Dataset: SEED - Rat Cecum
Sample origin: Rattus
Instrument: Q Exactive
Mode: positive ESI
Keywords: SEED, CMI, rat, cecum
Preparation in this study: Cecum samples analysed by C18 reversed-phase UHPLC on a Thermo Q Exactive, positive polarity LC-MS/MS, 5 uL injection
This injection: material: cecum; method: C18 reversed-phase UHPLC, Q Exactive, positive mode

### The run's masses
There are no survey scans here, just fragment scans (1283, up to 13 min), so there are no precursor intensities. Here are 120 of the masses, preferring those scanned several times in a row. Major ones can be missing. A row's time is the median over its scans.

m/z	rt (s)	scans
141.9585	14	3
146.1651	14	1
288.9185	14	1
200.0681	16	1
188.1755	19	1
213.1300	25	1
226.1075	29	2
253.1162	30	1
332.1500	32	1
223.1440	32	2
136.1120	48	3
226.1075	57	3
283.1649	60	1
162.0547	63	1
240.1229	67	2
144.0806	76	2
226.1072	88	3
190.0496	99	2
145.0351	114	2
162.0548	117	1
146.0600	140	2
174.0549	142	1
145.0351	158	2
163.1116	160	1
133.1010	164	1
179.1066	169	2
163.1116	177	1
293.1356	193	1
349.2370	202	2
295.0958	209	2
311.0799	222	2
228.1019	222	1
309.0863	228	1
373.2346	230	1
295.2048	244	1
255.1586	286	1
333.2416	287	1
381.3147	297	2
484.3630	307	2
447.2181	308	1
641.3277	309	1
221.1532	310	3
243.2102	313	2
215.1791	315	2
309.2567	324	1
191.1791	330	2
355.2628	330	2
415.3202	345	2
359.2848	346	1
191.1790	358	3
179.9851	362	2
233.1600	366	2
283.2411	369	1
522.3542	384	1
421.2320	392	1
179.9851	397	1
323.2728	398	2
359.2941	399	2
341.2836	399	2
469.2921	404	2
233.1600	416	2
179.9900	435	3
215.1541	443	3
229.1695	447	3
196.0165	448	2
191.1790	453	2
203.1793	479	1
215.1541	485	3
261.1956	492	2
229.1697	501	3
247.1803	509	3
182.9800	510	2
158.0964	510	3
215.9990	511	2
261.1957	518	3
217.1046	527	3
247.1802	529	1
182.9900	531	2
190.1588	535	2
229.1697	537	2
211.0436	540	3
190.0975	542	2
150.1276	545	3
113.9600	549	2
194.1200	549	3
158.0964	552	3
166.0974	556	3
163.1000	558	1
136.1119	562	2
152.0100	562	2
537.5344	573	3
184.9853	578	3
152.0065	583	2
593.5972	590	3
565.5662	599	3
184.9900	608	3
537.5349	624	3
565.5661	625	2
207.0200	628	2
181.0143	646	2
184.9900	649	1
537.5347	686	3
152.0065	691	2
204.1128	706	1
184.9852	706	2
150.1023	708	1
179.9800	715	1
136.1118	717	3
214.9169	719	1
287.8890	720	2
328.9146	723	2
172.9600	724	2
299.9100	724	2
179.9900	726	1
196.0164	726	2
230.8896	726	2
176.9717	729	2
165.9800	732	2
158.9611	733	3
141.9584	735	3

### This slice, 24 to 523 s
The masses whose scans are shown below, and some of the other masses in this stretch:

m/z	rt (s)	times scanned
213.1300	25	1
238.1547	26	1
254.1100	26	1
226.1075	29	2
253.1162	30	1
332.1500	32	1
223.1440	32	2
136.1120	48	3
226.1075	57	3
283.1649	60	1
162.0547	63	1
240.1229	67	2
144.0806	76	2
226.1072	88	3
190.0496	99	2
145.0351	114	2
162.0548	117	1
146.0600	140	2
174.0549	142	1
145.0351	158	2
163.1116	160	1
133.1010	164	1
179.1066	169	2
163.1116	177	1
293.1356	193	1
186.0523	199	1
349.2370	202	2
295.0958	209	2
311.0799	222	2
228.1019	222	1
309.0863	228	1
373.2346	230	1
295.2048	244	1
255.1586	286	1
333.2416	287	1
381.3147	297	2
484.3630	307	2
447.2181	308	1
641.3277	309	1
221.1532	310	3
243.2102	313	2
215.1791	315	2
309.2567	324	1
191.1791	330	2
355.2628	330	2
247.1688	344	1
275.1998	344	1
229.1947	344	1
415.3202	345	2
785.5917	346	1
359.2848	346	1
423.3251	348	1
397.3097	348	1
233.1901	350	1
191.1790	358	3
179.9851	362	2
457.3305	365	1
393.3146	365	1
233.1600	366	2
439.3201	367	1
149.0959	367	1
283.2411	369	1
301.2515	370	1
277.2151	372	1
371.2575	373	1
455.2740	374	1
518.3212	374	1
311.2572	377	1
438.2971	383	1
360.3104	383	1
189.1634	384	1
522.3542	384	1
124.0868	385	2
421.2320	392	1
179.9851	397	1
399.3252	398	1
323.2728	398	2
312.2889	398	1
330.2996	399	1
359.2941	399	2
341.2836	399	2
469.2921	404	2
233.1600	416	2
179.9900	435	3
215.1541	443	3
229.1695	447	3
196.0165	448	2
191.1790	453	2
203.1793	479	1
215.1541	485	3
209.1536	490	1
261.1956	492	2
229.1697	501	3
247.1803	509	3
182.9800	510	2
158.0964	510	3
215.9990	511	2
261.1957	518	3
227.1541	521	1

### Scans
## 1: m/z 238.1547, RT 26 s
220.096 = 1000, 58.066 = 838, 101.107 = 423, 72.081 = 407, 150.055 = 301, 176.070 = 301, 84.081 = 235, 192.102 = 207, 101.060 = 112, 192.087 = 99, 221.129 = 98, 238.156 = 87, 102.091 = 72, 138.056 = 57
Composition C12H20N3O2+; not identified further.
Peak formulas, by exact mass:
238.156 precursor
221.129 C12H17N2O2+ (NH3 lost)
192.102 C11H14NO2+ (CH6N2 lost)
150.055 C8H8NO2+ (C4H12N2 lost)
138.056 C7H8NO2+
102.091 C5H12NO+
101.107 C5H13N2+
101.060 C5H9O2+
84.081 C5H10N+
72.081 C4H10N+
58.066 C3H8N+

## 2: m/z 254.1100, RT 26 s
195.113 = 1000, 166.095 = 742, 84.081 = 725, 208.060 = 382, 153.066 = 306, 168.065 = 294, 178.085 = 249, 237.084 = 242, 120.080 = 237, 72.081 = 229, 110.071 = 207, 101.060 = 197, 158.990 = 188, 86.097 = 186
Losses from the precursor: NH3 to 237.084. By mass alone: 110.071 C5H8N3+, 101.060 C5H9O2+, 86.097 C5H12N+, 84.081 C5H10N+, 72.081 C4H10N+. Possible markers: 110.071 (histidine immonium), 86.097 (leucine or isoleucine immonium), 84.081 (lysine or pipecolate immonium).

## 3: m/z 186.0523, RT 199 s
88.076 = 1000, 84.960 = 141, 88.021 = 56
C4H13NO5P+; most likely C4H12NO5P as [M+H]+. No structure assigned.
Chance of each structure for C4H12NO5P [M+H]+:
0.21 2-(2-hydroxyethylamino)ethyl dihydrogen phosphate, O=P(O)(O)OCCNCCO
0.79 not listed
Peak formulas, by exact mass:
88.076 C4H10NO+ (H3PO4 lost)

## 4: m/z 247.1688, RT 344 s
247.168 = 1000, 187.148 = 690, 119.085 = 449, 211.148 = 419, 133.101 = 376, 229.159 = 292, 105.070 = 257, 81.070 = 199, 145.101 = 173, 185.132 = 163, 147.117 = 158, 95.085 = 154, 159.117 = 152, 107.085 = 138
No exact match. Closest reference: 7-methylidene-10-oxo-4-propan-2-ylundec-5-enoic acid, C=C(C=CC(CCC(=O)O)C(C)C)CCC(C)=O ([M+H-H2O]+ 235.1693), shifted by +12.0000 (+C). 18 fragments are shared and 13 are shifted. Ion formula C16H23O2+. The formula is firmer than the structure.
Peak formulas, by exact mass:
247.168 precursor
229.159 C16H21O+ (H2O lost)
211.148 C16H19+ (2 H2O lost)
187.148 C14H19+ (C2H4O2 lost)
185.132 C14H17+ (C2H6O2 lost)
159.117 C12H15+ (C4H8O2 lost)
147.117 C11H15+
145.101 C11H13+
133.101 C10H13+
119.085 C9H11+
107.085 C8H11+
105.070 C8H9+
95.085 C7H11+
81.070 C6H9+

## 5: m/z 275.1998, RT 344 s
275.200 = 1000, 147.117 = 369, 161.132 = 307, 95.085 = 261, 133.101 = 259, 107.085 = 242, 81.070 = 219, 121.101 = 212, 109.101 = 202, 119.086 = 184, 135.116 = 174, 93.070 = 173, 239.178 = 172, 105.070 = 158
Composition C18H27O2+; not identified further.
Peak formulas, by exact mass:
275.200 precursor
239.178 C18H23+ (2 H2O lost)
161.132 C12H17+
147.117 C11H15+
135.116 C10H15+
133.101 C10H13+
121.101 C9H13+
119.086 C9H11+
109.101 C8H13+
107.085 C8H11+
105.070 C8H9+
95.085 C7H11+
93.070 C7H9+
81.070 C6H9+

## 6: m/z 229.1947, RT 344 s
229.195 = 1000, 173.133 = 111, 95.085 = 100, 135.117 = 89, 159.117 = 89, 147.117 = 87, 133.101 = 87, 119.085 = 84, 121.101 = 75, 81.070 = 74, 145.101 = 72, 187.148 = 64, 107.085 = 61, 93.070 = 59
Composition C17H25+; not identified further.
Peak formulas, by exact mass:
229.195 precursor
187.148 C14H19+ (C3H6 lost)
173.133 C13H17+ (C4H8 lost)
159.117 C12H15+ (C5H10 lost)
147.117 C11H15+ (C6H10 lost)
145.101 C11H13+ (C6H12 lost)
135.117 C10H15+ (C7H10 lost)
133.101 C10H13+ (C7H12 lost)
121.101 C9H13+
119.085 C9H11+
107.085 C8H11+
95.085 C7H11+
93.070 C7H9+
81.070 C6H9+

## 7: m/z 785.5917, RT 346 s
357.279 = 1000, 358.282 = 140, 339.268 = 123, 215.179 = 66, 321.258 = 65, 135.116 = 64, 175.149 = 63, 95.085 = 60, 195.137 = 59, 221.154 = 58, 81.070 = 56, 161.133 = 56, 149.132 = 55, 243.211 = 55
Composition C48H81O8+; not identified further.
Peak formulas, by exact mass:
357.279 C24H37O2+
339.268 C24H35O+
321.258 C24H33+
243.211 C18H27+
221.154 C14H21O2+
215.179 C16H23+
195.137 C12H19O2+
175.149 C13H19+
161.133 C12H17+
149.132 C11H17+
135.116 C10H15+
95.085 C7H11+
81.070 C6H9+

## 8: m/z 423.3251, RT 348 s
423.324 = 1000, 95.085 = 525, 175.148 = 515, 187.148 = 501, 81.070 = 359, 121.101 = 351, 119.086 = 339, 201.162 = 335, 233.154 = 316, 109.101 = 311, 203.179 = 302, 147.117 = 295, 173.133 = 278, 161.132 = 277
Composition C29H43O2+; not identified further.
Peak formulas, by exact mass:
423.324 precursor
233.154 C15H21O2+
203.179 C15H23+
187.148 C14H19+
175.148 C13H19+
173.133 C13H17+
161.132 C12H17+
147.117 C11H15+
121.101 C9H13+
119.086 C9H11+
109.101 C8H13+
95.085 C7H11+
81.070 C6H9+

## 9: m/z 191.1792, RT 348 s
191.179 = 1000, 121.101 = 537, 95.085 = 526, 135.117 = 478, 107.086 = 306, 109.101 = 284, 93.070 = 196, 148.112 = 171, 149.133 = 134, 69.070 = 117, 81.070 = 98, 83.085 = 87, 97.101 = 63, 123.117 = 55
Composition C14H23+; not identified further.
Peak formulas, by exact mass:
191.179 precursor
149.133 C11H17+ (C3H6 lost)
135.117 C10H15+ (C4H8 lost)
123.117 C9H15+ (C5H8 lost)
121.101 C9H13+ (C5H10 lost)
109.101 C8H13+ (C6H10 lost)
107.086 C8H11+ (C6H12 lost)
97.101 C7H13+ (C7H10 lost)
95.085 C7H11+ (C7H12 lost)
93.070 C7H9+ (C7H14 lost)
83.085 C6H11+
81.070 C6H9+
69.070 C5H9+

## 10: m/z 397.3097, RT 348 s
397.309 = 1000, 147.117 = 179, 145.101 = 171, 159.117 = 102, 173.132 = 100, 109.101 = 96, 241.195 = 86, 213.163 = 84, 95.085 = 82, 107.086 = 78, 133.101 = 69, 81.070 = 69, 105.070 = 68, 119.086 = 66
Composition C27H41O2+; not identified further.
Peak formulas, by exact mass:
397.309 precursor
241.195 C18H25+
213.163 C16H21+
173.132 C13H17+
159.117 C12H15+
147.117 C11H15+
145.101 C11H13+
133.101 C10H13+
119.086 C9H11+
109.101 C8H13+
107.086 C8H11+
105.070 C8H9+
95.085 C7H11+
81.070 C6H9+

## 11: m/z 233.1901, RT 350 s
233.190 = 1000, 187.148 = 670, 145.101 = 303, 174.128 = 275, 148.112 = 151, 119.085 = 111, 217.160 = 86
Composition C16H25O+; not identified further.
Peak formulas, by exact mass:
233.190 precursor
187.148 C14H19+ (C2H6O lost)
145.101 C11H13+ (C5H12O lost)
119.085 C9H11+

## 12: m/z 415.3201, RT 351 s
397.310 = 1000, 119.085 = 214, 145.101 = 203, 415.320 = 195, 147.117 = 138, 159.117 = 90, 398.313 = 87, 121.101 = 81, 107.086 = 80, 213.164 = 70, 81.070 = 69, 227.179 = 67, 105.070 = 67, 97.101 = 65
Composition C27H43O3+; not identified further.
Peak formulas, by exact mass:
415.320 precursor
397.310 C27H41O2+ (H2O lost)
227.179 C17H23+
213.164 C16H21+
159.117 C12H15+
147.117 C11H15+
145.101 C11H13+
121.101 C9H13+
119.085 C9H11+
107.086 C8H11+
105.070 C8H9+
97.101 C7H13+
81.070 C6H9+

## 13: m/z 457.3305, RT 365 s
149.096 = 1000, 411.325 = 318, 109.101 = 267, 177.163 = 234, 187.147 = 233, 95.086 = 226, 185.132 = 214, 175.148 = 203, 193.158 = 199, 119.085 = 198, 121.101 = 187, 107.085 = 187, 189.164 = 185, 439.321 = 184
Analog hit: Betulonic acid | C=C(C)C1CCC2(C(=O)O)CCC3(C)C(CCC4C5(C)CCC(=O)C(C)(C)C5CCC43C)C12 | [M+H]+ | delta +1.9793 | +O -CH2. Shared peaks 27, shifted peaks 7. So [M+H]+ of C29H44O4. The scaffold is a hypothesis.
Peak formulas, by exact mass:
439.321 C29H43O3+ (H2O lost)
411.325 C28H43O2+ (CH2O2 lost)
193.158 C13H21O+
189.164 C14H21+
187.147 C14H19+
185.132 C14H17+
177.163 C13H21+
175.148 C13H19+
149.096 C10H13O+
121.101 C9H13+
119.085 C9H11+
109.101 C8H13+
107.085 C8H11+
95.086 C7H11+

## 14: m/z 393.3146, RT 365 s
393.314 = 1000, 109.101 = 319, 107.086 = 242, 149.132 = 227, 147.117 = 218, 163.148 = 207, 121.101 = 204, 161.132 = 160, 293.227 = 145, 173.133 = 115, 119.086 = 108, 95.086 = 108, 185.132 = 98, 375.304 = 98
Composition C28H41O+; not identified further.
Peak formulas, by exact mass:
393.314 precursor
375.304 C28H39+ (H2O lost)
185.132 C14H17+
173.133 C13H17+
163.148 C12H19+
161.132 C12H17+
149.132 C11H17+
147.117 C11H15+
121.101 C9H13+
119.086 C9H11+
109.101 C8H13+
107.086 C8H11+
95.086 C7H11+

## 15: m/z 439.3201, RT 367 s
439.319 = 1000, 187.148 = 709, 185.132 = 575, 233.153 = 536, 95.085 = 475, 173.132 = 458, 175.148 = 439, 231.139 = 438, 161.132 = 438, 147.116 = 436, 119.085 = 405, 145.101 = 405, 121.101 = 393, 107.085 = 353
Appears at about the same time as scan 13, and the two masses fit one molecule, C29H44O4, as [M+H]+ there and [M+H-H2O]+ here. The ion is then C29H43O3+.
Peak formulas, by exact mass:
439.319 precursor
233.153 C15H21O2+
231.139 C15H19O2+
187.148 C14H19+
185.132 C14H17+
175.148 C13H19+
173.132 C13H17+
161.132 C12H17+
147.116 C11H15+
145.101 C11H13+
121.101 C9H13+
119.085 C9H11+
107.085 C8H11+
95.085 C7H11+

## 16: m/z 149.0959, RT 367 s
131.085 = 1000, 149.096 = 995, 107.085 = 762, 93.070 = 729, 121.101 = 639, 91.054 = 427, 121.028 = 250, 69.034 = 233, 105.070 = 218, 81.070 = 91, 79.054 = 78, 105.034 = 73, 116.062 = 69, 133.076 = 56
Composition C10H13O+; not identified further.
Peak formulas, by exact mass:
149.096 precursor
131.085 C10H11+ (H2O lost)
121.101 C9H13+ (CO lost)
107.085 C8H11+ (C2H2O lost)
105.070 C8H9+ (C2H4O lost)
105.034 C7H5O+ (C3H8 lost)
93.070 C7H9+ (C3H4O lost)
91.054 C7H7+ (C3H6O lost)
81.070 C6H9+ (C4H4O lost)
79.054 C6H7+ (C4H6O lost)
69.034 C4H5O+ (C6H8 lost)

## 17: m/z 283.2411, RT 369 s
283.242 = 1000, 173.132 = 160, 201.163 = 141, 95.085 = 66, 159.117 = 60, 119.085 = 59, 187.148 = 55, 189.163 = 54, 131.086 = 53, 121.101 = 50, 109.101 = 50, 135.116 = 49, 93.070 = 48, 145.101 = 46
Composition C21H31+; not identified further.
Chance of each structure for C21H34O2 [M+H-2H2O]+:
0.15 C=CC1CCC2C3C(O)CC4CC(O)CCC4(C)C3CCC12C
0.09 C=CC1CCC2C3CCC4CC(O)CCC4(C)C3CC(O)C12C
0.76 not listed
Peak formulas, by exact mass:
283.242 precursor
201.163 C15H21+ (C6H10 lost)
189.163 C14H21+ (C7H10 lost)
187.148 C14H19+ (C7H12 lost)
173.132 C13H17+
159.117 C12H15+
145.101 C11H13+
135.116 C10H15+
131.086 C10H11+
121.101 C9H13+
119.085 C9H11+
109.101 C8H13+
95.085 C7H11+
93.070 C7H9+

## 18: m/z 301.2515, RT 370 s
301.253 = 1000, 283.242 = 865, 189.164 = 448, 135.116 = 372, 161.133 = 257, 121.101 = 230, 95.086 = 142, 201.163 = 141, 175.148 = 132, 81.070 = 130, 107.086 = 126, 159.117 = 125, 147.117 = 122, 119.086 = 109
Composition C21H33O+; not identified further.
Peak formulas, by exact mass:
301.253 precursor
283.242 C21H31+ (H2O lost)
201.163 C15H21+
189.164 C14H21+
175.148 C13H19+
161.133 C12H17+
159.117 C12H15+
147.117 C11H15+
135.116 C10H15+
121.101 C9H13+
119.086 C9H11+
107.086 C8H11+
95.086 C7H11+
81.070 C6H9+

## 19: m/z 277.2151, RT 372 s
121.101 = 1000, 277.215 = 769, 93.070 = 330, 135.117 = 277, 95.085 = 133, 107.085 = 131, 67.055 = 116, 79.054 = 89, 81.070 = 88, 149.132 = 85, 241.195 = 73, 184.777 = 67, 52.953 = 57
Composition C18H29O2+; not identified further.
Peak formulas, by exact mass:
277.215 precursor
241.195 C18H25+ (2 H2O lost)
149.132 C11H17+
135.117 C10H15+
121.101 C9H13+
107.085 C8H11+
95.085 C7H11+
93.070 C7H9+
81.070 C6H9+
79.054 C6H7+
67.055 C5H7+

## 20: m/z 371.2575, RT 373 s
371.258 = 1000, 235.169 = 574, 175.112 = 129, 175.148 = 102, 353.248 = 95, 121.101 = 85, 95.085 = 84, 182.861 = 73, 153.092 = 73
Composition C24H35O3+; not identified further.
Peak formulas, by exact mass:
371.258 precursor
353.248 C24H33O2+ (H2O lost)
235.169 C15H23O2+
175.148 C13H19+
175.112 C12H15O+
153.092 C9H13O2+
121.101 C9H13+
95.085 C7H11+

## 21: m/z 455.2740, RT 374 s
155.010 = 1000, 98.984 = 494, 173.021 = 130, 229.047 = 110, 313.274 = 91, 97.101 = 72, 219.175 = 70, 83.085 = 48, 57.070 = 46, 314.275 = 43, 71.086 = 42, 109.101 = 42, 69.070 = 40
C21H44O8P+; most likely C21H43O8P as [M+H]+. No structure assigned. Likely class: Glycerophospholipids.
Peak formulas, by exact mass:
313.274 C19H37O3+
229.047 C6H14O7P+
219.175 C15H23O+
173.021 C3H10O6P+
155.010 C3H8O5P+
109.101 C8H13+
98.984 H4O4P+
97.101 C7H13+
83.085 C6H11+
71.086 C5H11+
69.070 C5H9+
57.070 C4H9+

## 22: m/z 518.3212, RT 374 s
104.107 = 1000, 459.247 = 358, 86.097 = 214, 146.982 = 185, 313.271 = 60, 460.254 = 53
LPC 16:0, C24H50NO7P, [M+Na]+ (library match).
Peak formulas, by exact mass:
459.247 C21H41NaO7P+ (C3H9N lost)
146.982 C2H5NaO4P+
104.107 C5H14NO+
86.097 C5H12N+

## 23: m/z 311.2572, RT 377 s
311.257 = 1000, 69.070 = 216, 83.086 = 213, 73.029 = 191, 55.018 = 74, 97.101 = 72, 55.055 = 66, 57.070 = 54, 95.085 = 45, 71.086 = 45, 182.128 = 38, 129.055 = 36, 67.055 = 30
Composition C19H35O3+; not identified further.
Peak formulas, by exact mass:
311.257 precursor
129.055 C6H9O3+
97.101 C7H13+
95.085 C7H11+
83.086 C6H11+
73.029 C3H5O2+
71.086 C5H11+
69.070 C5H9+
67.055 C5H7+
57.070 C4H9+
55.055 C4H7+
55.018 C3H3O+

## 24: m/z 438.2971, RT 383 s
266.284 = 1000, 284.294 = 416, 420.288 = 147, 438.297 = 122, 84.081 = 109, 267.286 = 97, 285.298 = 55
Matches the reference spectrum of LPE O-16:1: C21H44NO6P, ion [M+H]+.
Peak formulas, by exact mass:
438.297 precursor
420.288 C21H43NO5P+ (H2O lost)
284.294 C18H38NO+
266.284 C18H36N+
84.081 C5H10N+

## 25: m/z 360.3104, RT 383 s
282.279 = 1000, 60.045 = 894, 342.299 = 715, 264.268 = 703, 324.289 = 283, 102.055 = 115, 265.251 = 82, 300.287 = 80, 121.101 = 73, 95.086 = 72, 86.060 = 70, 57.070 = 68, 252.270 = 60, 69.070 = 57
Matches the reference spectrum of Cer 20:0;O3: C20H41NO4, ion [M+H]+.
Peak formulas, by exact mass:
342.299 C20H40NO3+ (H2O lost)
324.289 C20H38NO2+ (2 H2O lost)
282.279 C18H36NO+ (C2H6O3 lost)
264.268 C18H34N+
121.101 C9H13+
102.055 C4H8NO2+
95.086 C7H11+
86.060 C4H8NO+
69.070 C5H9+
60.045 C2H6NO+
57.070 C4H9+

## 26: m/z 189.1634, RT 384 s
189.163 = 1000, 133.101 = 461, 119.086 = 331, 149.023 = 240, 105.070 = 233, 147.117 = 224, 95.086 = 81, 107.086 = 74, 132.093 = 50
Composition C14H21+; not identified further.
Chance of each structure for C14H22O [M+H-H2O]+:
0.05 C=C(C)C1CCC2(C)CCC(O)C=C2C1
0.03 CC1=CC2(C=CC(C)O2)C(C(C)C)CC1
0.03 7,7-dimethyl-6-methylidenetricyclo[6.2.1.01,5]undecan-3-ol, C=C1C2CC(O)CC23CCC(C3)C1(C)C
0.89 not listed
Peak formulas, by exact mass:
189.163 precursor
147.117 C11H15+ (C3H6 lost)
133.101 C10H13+ (C4H8 lost)
132.093 C10H12+•
119.086 C9H11+ (C5H10 lost)
107.086 C8H11+ (C6H10 lost)
105.070 C8H9+ (C6H12 lost)
95.086 C7H11+ (C7H10 lost)

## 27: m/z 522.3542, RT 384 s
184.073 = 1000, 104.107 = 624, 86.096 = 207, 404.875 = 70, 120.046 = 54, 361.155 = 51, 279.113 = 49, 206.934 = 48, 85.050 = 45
Lipid: LPC 18:1 (C26H52NO7P, [M+H]+). Double-bond position and branching are not determined.
Peak formulas, by exact mass:
184.073 C5H15NO4P+
104.107 C5H14NO+
86.096 C5H12N+

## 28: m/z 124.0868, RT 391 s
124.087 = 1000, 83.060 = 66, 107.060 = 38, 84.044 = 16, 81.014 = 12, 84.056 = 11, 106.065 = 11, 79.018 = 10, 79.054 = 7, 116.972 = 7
Composition C6H10N3+; not identified further.
Peak formulas, by exact mass:
124.087 precursor
107.060 C6H7N2+ (NH3 lost)
84.056 C3H6N3+ (C3H4 lost)
83.060 C4H7N2+ (C2H3N lost)

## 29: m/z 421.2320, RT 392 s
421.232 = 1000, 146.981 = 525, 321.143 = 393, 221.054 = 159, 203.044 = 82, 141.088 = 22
C18H39NaO7P+; most likely C18H39O7P as [M+Na]+. No structure assigned. Likely class: Organic phosphoric acids and derivatives.
Chance of each structure for C18H39O7P [M+Na]+:
0.17 Tri(butoxyethyl)phosphate, CCCCOCCOP(=O)(OCCOCCCC)OCCOCCCC
0.83 not listed
Peak formulas, by exact mass:
421.232 precursor
321.143 C12H27NaO6P+
221.054 C6H15NaO5P+
203.044 C6H13NaO4P+
146.981 C2H5NaO4P+
141.088 C6H14NaO2+

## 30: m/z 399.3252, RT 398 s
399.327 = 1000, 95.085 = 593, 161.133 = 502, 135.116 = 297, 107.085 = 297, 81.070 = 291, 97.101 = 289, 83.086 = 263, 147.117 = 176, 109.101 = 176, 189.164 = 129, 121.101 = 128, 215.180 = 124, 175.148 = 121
Composition C27H43O2+; not identified further.
Chance of each structure:
0.07 3-hydroxy-5-cholestenoic acid, CC(CCCC(C)C1CCC2C3CC=C4CC(O)CCC4(C)C3CCC12C)C(=O)O as [M+H-H2O]+
0.06 3beta,7beta-Dihydroxy-5beta-cholestan-26-oic acid, CC(CCCC(C)C1CCC2C3C(O)CC4CC(O)CCC4(C)C3CCC12C)C(=O)O as [M+H-2H2O]+
0.87 not listed
Peak formulas, by exact mass:
399.327 precursor
215.180 C16H23+
189.164 C14H21+
175.148 C13H19+
161.133 C12H17+
147.117 C11H15+
135.116 C10H15+
121.101 C9H13+
109.101 C8H13+
107.085 C8H11+
97.101 C7H13+
95.085 C7H11+
83.086 C6H11+
81.070 C6H9+

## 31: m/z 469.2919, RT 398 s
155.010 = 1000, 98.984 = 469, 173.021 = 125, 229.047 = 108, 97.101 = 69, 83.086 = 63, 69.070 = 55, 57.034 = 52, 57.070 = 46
Lipid LPG O-16:1 (C22H45O8P, [M+H]+); chains and positions are not fixed.
Peak formulas, by exact mass:
229.047 C6H14O7P+
173.021 C3H10O6P+
155.010 C3H8O5P+
98.984 H4O4P+
97.101 C7H13+
83.086 C6H11+
69.070 C5H9+
57.070 C4H9+
57.034 C3H5O+

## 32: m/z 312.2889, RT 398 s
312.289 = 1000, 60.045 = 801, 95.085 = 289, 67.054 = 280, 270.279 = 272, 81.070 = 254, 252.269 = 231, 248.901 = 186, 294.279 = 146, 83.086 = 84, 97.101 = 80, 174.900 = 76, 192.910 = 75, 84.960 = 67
Composition C19H38NO2+; not identified further.
Peak formulas, by exact mass:
312.289 precursor
294.279 C19H36NO+ (H2O lost)
270.279 C17H36NO+ (C2H2O lost)
252.269 C17H34N+ (C2H4O2 lost)
97.101 C7H13+
95.085 C7H11+
83.086 C6H11+
81.070 C6H9+
67.054 C5H7+
60.045 C2H6NO+

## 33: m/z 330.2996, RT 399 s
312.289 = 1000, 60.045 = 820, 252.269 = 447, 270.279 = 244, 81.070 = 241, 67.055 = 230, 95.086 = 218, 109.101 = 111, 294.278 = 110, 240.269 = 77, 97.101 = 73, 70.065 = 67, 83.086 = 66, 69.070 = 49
C19H40NO3+; most likely C19H39NO3 as [M+H]+. No structure assigned. Likely class: Sphingolipids.
Peak formulas, by exact mass:
312.289 C19H38NO2+ (H2O lost)
270.279 C17H36NO+ (C2H4O2 lost)
252.269 C17H34N+ (C2H6O3 lost)
240.269 C16H34N+ (C3H6O3 lost)
109.101 C8H13+
97.101 C7H13+
95.086 C7H11+
83.086 C6H11+
81.070 C6H9+
70.065 C4H8N+
69.070 C5H9+
67.055 C5H7+
60.045 C2H6NO+

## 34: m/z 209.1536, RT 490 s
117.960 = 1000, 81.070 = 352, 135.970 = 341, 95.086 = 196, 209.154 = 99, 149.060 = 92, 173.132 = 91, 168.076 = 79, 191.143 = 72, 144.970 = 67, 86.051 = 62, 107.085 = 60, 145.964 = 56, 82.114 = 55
Ion formula probably C13H21O2+. Some main peaks are unassigned, so the spectrum may be mixed.

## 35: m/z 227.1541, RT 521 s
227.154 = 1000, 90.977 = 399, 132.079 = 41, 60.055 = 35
Ion formula probably C15H19N2+.

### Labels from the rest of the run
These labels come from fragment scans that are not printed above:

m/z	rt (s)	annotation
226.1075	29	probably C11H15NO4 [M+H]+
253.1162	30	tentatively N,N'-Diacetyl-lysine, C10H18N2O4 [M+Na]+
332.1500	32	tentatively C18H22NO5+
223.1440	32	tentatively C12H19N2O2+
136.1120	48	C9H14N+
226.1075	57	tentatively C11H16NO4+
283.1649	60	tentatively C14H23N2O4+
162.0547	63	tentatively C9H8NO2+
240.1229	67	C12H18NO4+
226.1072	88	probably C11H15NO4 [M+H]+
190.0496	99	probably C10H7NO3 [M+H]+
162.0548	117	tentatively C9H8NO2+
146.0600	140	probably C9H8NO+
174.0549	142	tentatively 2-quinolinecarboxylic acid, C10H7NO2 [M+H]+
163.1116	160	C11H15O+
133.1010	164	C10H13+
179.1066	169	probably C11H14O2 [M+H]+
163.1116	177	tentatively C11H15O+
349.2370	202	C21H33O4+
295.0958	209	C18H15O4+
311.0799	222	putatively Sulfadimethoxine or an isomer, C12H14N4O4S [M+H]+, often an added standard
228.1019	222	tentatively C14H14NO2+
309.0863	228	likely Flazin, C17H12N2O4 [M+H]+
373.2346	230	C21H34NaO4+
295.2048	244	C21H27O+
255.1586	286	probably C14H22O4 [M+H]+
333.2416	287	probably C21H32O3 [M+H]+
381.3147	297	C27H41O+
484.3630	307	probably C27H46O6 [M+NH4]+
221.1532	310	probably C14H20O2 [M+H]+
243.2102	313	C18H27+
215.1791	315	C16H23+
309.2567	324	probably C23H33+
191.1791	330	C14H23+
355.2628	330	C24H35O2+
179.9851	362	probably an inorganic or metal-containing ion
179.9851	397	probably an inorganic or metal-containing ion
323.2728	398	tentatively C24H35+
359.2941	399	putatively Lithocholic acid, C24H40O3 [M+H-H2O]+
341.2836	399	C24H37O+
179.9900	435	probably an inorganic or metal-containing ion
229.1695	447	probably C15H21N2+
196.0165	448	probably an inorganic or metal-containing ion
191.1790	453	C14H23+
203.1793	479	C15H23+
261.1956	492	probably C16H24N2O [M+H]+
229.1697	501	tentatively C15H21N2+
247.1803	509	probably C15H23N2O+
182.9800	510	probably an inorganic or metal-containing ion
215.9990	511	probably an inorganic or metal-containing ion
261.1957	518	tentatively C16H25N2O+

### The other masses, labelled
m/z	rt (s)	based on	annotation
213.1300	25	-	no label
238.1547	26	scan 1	C12H20N3O2+
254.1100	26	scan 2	no label
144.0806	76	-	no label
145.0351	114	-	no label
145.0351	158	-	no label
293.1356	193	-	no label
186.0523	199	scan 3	probably C4H12NO5P [M+H]+
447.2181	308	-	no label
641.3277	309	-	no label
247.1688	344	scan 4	C16H23O2+
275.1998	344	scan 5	C18H27O2+
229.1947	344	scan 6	C17H25+
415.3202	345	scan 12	C27H43O3+
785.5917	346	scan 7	C48H81O8+
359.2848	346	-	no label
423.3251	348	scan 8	C29H43O2+
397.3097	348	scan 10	C27H41O2+
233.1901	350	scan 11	C16H25O+
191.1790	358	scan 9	C14H23+
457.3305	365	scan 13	probably C29H44O4 [M+H]+
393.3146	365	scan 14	C28H41O+
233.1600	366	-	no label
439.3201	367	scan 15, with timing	probably [M+H-H2O]+ of the molecule that gives 457.3305 (C29H44O4)
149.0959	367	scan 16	C10H13O+
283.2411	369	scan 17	C21H31+
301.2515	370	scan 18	C21H33O+
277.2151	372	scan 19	C18H29O2+
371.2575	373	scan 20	C24H35O3+
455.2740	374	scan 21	probably C21H43O8P [M+H]+
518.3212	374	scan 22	putatively LPC 16:0, C24H50NO7P [M+Na]+
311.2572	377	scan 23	C19H35O3+
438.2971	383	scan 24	putatively LPE O-16:1, C21H44NO6P [M+H]+
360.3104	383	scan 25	putatively Cer 20:0;O3, C20H41NO4 [M+H]+
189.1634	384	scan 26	C14H21+
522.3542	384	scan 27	LPC 18:1, C26H52NO7P [M+H]+
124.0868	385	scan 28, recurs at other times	C6H10N3+ (perhaps background, or a peak's tail)
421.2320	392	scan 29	probably C18H39O7P [M+Na]+
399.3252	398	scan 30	C27H43O2+
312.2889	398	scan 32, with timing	probably [M+H-H2O]+ of the molecule that gives 330.2996 (C19H39NO3)
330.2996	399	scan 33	probably C19H39NO3 [M+H]+
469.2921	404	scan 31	LPG O-16:1, C22H45O8P [M+H]+
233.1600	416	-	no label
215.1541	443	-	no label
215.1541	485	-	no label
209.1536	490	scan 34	tentatively C13H21O2+ (the spectrum may be mixed)
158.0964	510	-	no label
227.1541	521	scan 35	tentatively C15H19N2+

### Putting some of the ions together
- At 365 s, 2 masses probably come from one molecule, C29H44O4: 457.3305 [M+H]+ and 439.3201 [M+H-H2O]+.
- At 399 s, 2 masses probably come from one molecule, C19H39NO3: 330.2996 [M+H]+ and 312.2889 [M+H-H2O]+.